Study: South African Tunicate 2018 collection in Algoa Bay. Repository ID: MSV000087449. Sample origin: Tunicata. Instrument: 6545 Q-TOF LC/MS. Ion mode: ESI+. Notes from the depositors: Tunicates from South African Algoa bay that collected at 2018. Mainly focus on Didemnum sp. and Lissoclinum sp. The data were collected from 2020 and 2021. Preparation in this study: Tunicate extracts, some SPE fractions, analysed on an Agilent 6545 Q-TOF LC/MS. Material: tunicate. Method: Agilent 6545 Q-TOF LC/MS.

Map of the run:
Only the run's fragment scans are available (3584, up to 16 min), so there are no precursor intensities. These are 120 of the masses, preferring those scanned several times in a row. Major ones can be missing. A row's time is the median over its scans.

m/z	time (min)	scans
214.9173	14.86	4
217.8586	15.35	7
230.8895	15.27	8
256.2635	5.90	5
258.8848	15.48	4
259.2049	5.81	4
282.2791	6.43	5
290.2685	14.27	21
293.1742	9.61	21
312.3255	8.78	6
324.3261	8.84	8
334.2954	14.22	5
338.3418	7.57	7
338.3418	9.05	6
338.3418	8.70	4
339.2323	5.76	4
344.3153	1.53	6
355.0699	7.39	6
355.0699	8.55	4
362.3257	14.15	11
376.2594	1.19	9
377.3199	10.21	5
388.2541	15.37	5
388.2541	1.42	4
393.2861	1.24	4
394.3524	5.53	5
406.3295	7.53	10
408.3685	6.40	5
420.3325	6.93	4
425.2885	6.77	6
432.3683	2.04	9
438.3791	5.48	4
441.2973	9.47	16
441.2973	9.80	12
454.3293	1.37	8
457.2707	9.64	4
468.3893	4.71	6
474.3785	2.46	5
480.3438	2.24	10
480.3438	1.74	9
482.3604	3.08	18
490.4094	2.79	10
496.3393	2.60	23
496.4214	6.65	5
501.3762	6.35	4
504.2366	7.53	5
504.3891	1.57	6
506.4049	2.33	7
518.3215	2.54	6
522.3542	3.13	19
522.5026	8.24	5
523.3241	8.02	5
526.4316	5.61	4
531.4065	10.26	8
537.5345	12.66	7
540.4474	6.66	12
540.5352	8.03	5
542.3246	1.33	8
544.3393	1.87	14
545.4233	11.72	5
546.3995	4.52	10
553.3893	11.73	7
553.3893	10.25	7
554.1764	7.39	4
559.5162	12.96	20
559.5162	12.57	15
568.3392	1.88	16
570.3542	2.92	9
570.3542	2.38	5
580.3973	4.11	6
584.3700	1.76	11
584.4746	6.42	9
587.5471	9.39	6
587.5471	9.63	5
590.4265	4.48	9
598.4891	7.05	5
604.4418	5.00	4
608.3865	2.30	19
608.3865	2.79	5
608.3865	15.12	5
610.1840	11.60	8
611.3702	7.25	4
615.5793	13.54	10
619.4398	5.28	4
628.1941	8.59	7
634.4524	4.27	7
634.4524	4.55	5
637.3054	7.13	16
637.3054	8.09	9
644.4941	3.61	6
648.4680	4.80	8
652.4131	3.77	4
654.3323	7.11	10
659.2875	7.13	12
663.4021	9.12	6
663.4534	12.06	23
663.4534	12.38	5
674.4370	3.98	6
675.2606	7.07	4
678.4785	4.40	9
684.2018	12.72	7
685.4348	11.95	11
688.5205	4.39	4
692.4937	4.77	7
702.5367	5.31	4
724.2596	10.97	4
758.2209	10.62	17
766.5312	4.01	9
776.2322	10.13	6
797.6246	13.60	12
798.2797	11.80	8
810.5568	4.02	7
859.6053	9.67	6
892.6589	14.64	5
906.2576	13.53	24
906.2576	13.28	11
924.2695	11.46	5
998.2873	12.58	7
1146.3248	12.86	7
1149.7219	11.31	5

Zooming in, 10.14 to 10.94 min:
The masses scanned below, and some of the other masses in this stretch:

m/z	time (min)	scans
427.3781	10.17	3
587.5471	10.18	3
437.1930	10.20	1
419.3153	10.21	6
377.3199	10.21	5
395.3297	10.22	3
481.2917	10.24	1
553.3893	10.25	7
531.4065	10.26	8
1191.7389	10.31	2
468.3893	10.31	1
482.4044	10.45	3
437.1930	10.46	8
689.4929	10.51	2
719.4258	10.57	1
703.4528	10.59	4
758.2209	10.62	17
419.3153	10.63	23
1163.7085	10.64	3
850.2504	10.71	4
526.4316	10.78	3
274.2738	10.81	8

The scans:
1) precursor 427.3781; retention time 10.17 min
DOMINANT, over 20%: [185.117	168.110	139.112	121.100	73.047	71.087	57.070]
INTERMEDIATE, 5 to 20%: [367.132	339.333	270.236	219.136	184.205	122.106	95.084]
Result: Assigned ions: 185.117 C10H17O3+, 139.112 C9H15O+, 57.070 C4H9+. C26H51O4+; most likely C26H50O4 as [M+H]+. No structure assigned. (p = 0.81).
Chance of each structure for C26H50O4 [M+H]+:
Dioctyl sebacate, CCCCCCCCOC(=O)CCCCCCCCC(=O)OCCCCCCCC (29%)
bis (2ethylhexyl) sebacate, CCCCC(CC)COC(=O)CCCCCCCCC(=O)OCC(CC)CCCC (17%)
bis(2-ethylhexyl) 2-ethyloctanedioate, CCCCC(CC)COC(=O)CCCCCC(CC)C(=O)OCC(CC)CCCC (7%)
other (47%)

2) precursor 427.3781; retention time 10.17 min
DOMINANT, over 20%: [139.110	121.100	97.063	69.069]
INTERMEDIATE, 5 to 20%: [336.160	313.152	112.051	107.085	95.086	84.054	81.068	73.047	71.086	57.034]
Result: Fragments: 121.100 C9H13+, 69.069 C5H9+. C26H51O4+; most likely C26H50O4 as [M+H]+. No structure assigned. (p = 0.83).
Chance of each structure for C26H50O4 [M+H]+:
Dioctyl sebacate, CCCCCCCCOC(=O)CCCCCCCCC(=O)OCCCCCCCC (39%)
1-[(2R)-2,3-dihydroxypropoxy]tricos-4-en-6-one, CCCCCCCCCCCCCCCCCC(=O)C=CCCCOCC(O)CO (7%)
other (54%)

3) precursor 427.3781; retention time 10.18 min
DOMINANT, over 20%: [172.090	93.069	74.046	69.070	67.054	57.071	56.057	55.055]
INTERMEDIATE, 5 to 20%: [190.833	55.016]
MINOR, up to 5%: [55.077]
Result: Best ion formula, uncertain: C26H51O4+. (p = 0.78).
Chance of each structure for C26H50O4 [M+H]+:
2-dodecanoyloxyethyl dodecanoate, CCCCCCCCCCCC(=O)OCCOC(=O)CCCCCCCCCCC (39%)
other (61%)

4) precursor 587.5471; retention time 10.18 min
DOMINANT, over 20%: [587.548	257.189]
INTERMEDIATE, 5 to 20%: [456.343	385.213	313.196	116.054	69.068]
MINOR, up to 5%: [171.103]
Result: Best ion formula, uncertain: C36H72N2NaO2+. This ion alone may not settle the call.

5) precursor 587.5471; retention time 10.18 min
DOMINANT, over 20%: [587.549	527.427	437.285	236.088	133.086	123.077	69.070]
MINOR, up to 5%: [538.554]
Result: Best ion formula, uncertain: C36H72N2NaO2+. This ion alone may not settle the call. (p = 0.73)

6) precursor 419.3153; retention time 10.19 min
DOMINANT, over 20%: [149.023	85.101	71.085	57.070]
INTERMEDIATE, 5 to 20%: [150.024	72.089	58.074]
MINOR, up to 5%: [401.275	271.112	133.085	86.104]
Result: Small ions: 85.101 C6H13+, 71.085 C5H11+, 57.070 C4H9+. Formula candidates: C26H43O4+, score 0.83. The first would be C26H42O4 as [M+H]+. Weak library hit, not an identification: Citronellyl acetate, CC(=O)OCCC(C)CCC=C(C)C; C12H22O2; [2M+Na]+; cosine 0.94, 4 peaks.

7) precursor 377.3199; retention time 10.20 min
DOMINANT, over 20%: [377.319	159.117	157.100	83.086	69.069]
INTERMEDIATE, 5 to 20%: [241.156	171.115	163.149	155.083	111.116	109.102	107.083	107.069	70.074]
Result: Ion formula C28H41+; adduct and structure open. A better scan would help confirm this. (p = 0.90)

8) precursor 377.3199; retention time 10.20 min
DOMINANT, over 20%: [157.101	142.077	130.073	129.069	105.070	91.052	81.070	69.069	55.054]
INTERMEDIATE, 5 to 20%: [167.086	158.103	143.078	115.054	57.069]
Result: Best ion formula, uncertain: C28H41+. (p = 0.75)

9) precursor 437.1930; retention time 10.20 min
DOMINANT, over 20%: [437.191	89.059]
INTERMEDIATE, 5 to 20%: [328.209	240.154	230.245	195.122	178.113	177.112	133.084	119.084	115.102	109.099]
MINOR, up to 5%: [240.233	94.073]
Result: Best ion formula, uncertain: C24H30NaO6+. A better scan would help confirm this.

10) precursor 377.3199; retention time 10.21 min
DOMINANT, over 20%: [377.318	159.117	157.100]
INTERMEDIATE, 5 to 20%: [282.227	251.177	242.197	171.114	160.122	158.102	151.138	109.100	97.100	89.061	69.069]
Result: Ion formula C28H41+; adduct and structure open. A better scan would help confirm this.

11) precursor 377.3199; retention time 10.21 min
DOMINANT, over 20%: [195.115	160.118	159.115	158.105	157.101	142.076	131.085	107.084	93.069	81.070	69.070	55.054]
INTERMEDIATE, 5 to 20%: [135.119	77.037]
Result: Best ion formula, uncertain: C28H41+. A better scan would help confirm this. (p = 0.74)

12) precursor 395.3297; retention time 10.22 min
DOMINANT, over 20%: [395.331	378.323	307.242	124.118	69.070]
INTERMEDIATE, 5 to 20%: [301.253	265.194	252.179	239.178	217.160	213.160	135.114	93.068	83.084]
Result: Best ion formula, uncertain: C28H43O+. This ion alone may not settle the call. (p = 0.59)

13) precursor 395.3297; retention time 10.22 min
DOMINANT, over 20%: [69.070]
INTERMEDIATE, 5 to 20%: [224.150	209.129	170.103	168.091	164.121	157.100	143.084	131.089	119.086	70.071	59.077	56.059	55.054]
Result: Best ion formula, uncertain: C28H43O+. (p = 0.51).
Chance of each structure for C28H46O3 [M+H-2H2O]+:
C=C(CCC(C)C1CCC2C3C(O)C4OC45CC(O)CCC5(C)C3CCC12C)C(C)C (11%)
24-methylene-cholest-5-en-3beta,7beta,19-triol, C=C(CCC(C)C1CCC2C3C(O)C=C4CC(O)CCC4(CO)C3CCC12C)C(C)C (5%)
other (84%)

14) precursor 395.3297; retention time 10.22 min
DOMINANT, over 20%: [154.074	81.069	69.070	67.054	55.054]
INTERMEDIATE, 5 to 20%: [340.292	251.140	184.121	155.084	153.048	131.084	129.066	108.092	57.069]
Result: Small ions: 81.069 C6H9+, 69.070 C5H9+, 67.054 C5H7+, 55.054 C4H7+. Formula candidates: C28H43O+, score 0.39.

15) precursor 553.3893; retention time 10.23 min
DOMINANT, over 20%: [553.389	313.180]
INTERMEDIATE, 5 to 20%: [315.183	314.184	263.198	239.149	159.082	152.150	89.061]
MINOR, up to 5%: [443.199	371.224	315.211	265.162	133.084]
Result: Best ion formula, uncertain: C30H58NaO5S+. (p = 0.71).
Chance of each structure for C30H58O5S [M+Na]+:
Didodecyl 3,3'-sulphinylbispropionate, CCCCCCCCCCCCOC(=O)CC[S+]([O-])CCC(=O)OCCCCCCCCCCCC (20%)
other (80%)

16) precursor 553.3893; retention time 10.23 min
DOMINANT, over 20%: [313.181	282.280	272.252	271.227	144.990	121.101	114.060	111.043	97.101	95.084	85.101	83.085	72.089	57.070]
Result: [M+Na]+ of C33H54O5; a weak lead is vitamin e succinate, Cc1c(C)c2c(c(C)c1OC(=O)CCC(=O)O)CCC(C)(CCCC(C)CCCC(C)CCCC(C)C)O2 or something close to it. A better scan would help confirm this. (p = 0.59)

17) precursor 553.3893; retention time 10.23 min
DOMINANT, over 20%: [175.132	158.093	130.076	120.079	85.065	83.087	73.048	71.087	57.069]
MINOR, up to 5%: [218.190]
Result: Small ions: 85.065 C5H9O+, 57.069 C4H9+.

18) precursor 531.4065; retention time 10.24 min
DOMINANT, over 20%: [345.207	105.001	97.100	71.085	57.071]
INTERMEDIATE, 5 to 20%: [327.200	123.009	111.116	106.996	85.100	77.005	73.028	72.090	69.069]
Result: Comes out with scan 16, and the two masses fit one molecule, C33H54O5, as [M+Na]+ there and [M+H]+ here. Going by this scan only: Likely CCCCCCCCCCCCOC(=O)CCSCCC(=O)OCCCCCCC(O)CCCCC or a close isomer (C30H58O5S, [M+H]+). A better scan would help confirm this. (p = 0.76).
Chance of each structure for C30H58O5S [M+H]+:
CCCCCCCCCCCCOC(=O)CCSCCC(=O)OCCCCCCC(O)CCCCC (18%)
Didodecyl 3,3'-sulphinylbispropionate, CCCCCCCCCCCCOC(=O)CC[S+]([O-])CCC(=O)OCCCCCCCCCCCC (8%)
CCCCCCCCCCCCOC(=O)CCSCC(O)C(=O)OCCCCCCCCCCCC (7%)
CCCCCCCCCCCCOC(=O)CCSCCC(=O)OCCCCCCCCCCCCO (in silico) (3%)
other (64%)

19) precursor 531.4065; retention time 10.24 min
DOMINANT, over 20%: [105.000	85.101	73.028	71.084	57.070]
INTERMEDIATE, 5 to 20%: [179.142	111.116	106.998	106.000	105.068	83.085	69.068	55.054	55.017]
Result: Appears at about the same time as scan 16, and together they fit one molecule, C33H54O5, as [M+Na]+ there and [M+H]+ here. From this scan alone: Likely CCCCCCCCCCCCOC(=O)CCSCCC(=O)OCCCCCCC(O)CCCCC or a close isomer (C30H58O5S, [M+H]+). (p = 0.84)

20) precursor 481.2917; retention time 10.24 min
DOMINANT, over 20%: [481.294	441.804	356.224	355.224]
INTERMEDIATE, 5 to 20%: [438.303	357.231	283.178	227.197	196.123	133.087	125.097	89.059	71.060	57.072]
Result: Ion formula C28H42NaO5+; adduct and structure open. A better scan would help confirm this.

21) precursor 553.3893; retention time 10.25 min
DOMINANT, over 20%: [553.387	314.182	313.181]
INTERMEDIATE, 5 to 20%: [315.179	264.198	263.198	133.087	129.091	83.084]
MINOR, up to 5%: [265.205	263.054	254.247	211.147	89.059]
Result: Appears at about the same time as scan 18, and together they fit one molecule, C30H58O5S, as [M+H]+ there and [M+Na]+ here. So this ion is probably C30H58NaO5S+.
Chance of each structure for C30H58O5S [M+Na]+:
Didodecyl 3,3'-sulphinylbispropionate, CCCCCCCCCCCCOC(=O)CC[S+]([O-])CCC(=O)OCCCCCCCCCCCC (25%)
other (75%)

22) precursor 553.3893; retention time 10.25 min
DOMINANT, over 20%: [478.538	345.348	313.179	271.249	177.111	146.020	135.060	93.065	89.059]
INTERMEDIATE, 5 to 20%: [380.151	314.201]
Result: Comes out with scan 18, and the two masses fit one molecule, C30H58O5S, as [M+H]+ there and [M+Na]+ here. From this scan alone: [M+Na]+ of C33H54O5; a weak lead is vitamin e succinate, Cc1c(C)c2c(c(C)c1OC(=O)CCC(=O)O)CCC(C)(CCCC(C)CCCC(C)CCCC(C)C)O2 or something close to it. A better scan would help confirm this. (p = 0.64)

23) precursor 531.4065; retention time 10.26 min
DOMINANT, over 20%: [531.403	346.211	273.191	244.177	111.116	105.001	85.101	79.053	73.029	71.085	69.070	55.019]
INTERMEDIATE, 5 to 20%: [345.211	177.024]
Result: Elutes with scan 16, and the two masses fit one molecule, C33H54O5, as [M+Na]+ there and [M+H]+ here. Without that clue: C30H59O5S+; most likely C30H58O5S as [M+H]+. No structure assigned. (p = 0.83). Class: Carboxylic acids and derivatives.
Chance of each structure for C30H58O5S [M+H]+:
Didodecyl 3,3'-sulphinylbispropionate, CCCCCCCCCCCCOC(=O)CC[S+]([O-])CCC(=O)OCCCCCCCCCCCC (29%)
CCCCCCCCCCCCOC(=O)CCSCCC(=O)OCCCCCCC(O)CCCCC (21%)
other (50%)

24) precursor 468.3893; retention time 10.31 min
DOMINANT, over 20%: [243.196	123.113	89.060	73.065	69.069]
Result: Best ion formula, uncertain: C24H54NO7+. (p = 0.64).
Chance of each structure for C24H50O7 [M+NH4]+:
Hexaethylene glycol monododecyl ether, CCCCCCCCCCCCOCCOCCOCCOCCOCCOCCO (26%)
other (74%)

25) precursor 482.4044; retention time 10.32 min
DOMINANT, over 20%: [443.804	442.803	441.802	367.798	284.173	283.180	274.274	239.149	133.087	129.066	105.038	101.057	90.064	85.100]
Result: Best ion formula, uncertain: C25H56NO7+. A better scan would help confirm this. Much of the strong signal is not assigned to this ion.

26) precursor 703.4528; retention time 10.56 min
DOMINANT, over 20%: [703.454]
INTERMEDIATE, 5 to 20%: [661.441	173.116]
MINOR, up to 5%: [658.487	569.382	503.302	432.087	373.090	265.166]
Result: Losses from the precursor: C2H2O to 661.441. Best ion formula, uncertain: C42H64NaO7+. A better scan would help confirm this.

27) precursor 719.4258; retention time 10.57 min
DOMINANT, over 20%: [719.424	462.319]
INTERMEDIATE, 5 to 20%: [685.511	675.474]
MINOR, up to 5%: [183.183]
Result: Best ion formula, uncertain: C42H64KO7+. This ion alone may not settle the call.

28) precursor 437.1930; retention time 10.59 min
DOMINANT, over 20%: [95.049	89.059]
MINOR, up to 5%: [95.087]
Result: Best ion formula, uncertain: C24H30NaO6+. A better scan would help confirm this. (p = 0.83)

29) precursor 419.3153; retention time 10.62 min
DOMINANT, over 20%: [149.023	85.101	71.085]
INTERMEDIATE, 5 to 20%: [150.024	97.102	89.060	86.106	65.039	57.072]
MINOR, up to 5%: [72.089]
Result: Assigned ions: 149.023 C8H5O3+, 85.101 C6H13+, 71.085 C5H11+. Level 4: C26H42O4 | [M+H]+.

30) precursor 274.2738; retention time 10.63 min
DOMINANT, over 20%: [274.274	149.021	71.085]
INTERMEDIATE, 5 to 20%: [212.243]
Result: Best ion formula, uncertain: C16H36NO2+.

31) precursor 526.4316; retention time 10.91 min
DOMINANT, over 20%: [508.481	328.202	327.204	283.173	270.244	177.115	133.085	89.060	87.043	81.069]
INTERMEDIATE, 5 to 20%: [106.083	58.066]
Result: Ion formula C27H60NO8+; adduct and structure open. A better scan would help confirm this.

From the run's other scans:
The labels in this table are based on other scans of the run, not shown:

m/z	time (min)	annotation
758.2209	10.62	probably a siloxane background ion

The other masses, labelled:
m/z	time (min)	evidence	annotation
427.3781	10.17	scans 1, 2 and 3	probably C26H50O4 [M+H]+
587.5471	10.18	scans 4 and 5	tentatively C36H72N2NaO2+
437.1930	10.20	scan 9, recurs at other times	tentatively C24H30NaO6+ (perhaps background, or a peak's tail)
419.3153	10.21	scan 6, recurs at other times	unassigned (perhaps background, or a peak's tail)
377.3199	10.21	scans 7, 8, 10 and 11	probably C28H41+
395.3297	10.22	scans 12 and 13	tentatively C28H43O+
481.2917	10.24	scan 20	probably C28H42NaO5+
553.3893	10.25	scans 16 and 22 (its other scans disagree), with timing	tentatively vitamin e succinate or an isomer, C33H54O5 [M+Na]+, though it may just be [M+Na]+ of the molecule that gives 531.4065 (likely CCCCCCCCCCCCOC(=O)CCSCCC(=O)OCCCCCCC(O)CCCCC or an isomer), usually a lab contaminant
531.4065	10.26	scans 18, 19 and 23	likely CCCCCCCCCCCCOC(=O)CCSCCC(=O)OCCCCCCC(O)CCCCC or an isomer, C30H58O5S [M+H]+, usually a lab contaminant
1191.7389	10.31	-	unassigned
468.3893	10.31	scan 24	tentatively C24H54NO7+
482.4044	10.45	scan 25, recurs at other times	tentatively C25H56NO7+ (the spectrum may be mixed) (perhaps background, or a peak's tail)
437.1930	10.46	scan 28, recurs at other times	tentatively C24H30NaO6+ (perhaps background, or a peak's tail)
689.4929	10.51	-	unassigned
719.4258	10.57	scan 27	tentatively C42H64KO7+
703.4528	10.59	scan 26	tentatively C42H64NaO7+
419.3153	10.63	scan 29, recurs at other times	probably C26H42O4 [M+H]+ (perhaps background, or a peak's tail)
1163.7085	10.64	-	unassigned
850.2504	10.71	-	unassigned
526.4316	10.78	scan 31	probably C27H60NO8+
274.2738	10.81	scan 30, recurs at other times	tentatively C16H36NO2+ (perhaps background, or a peak's tail)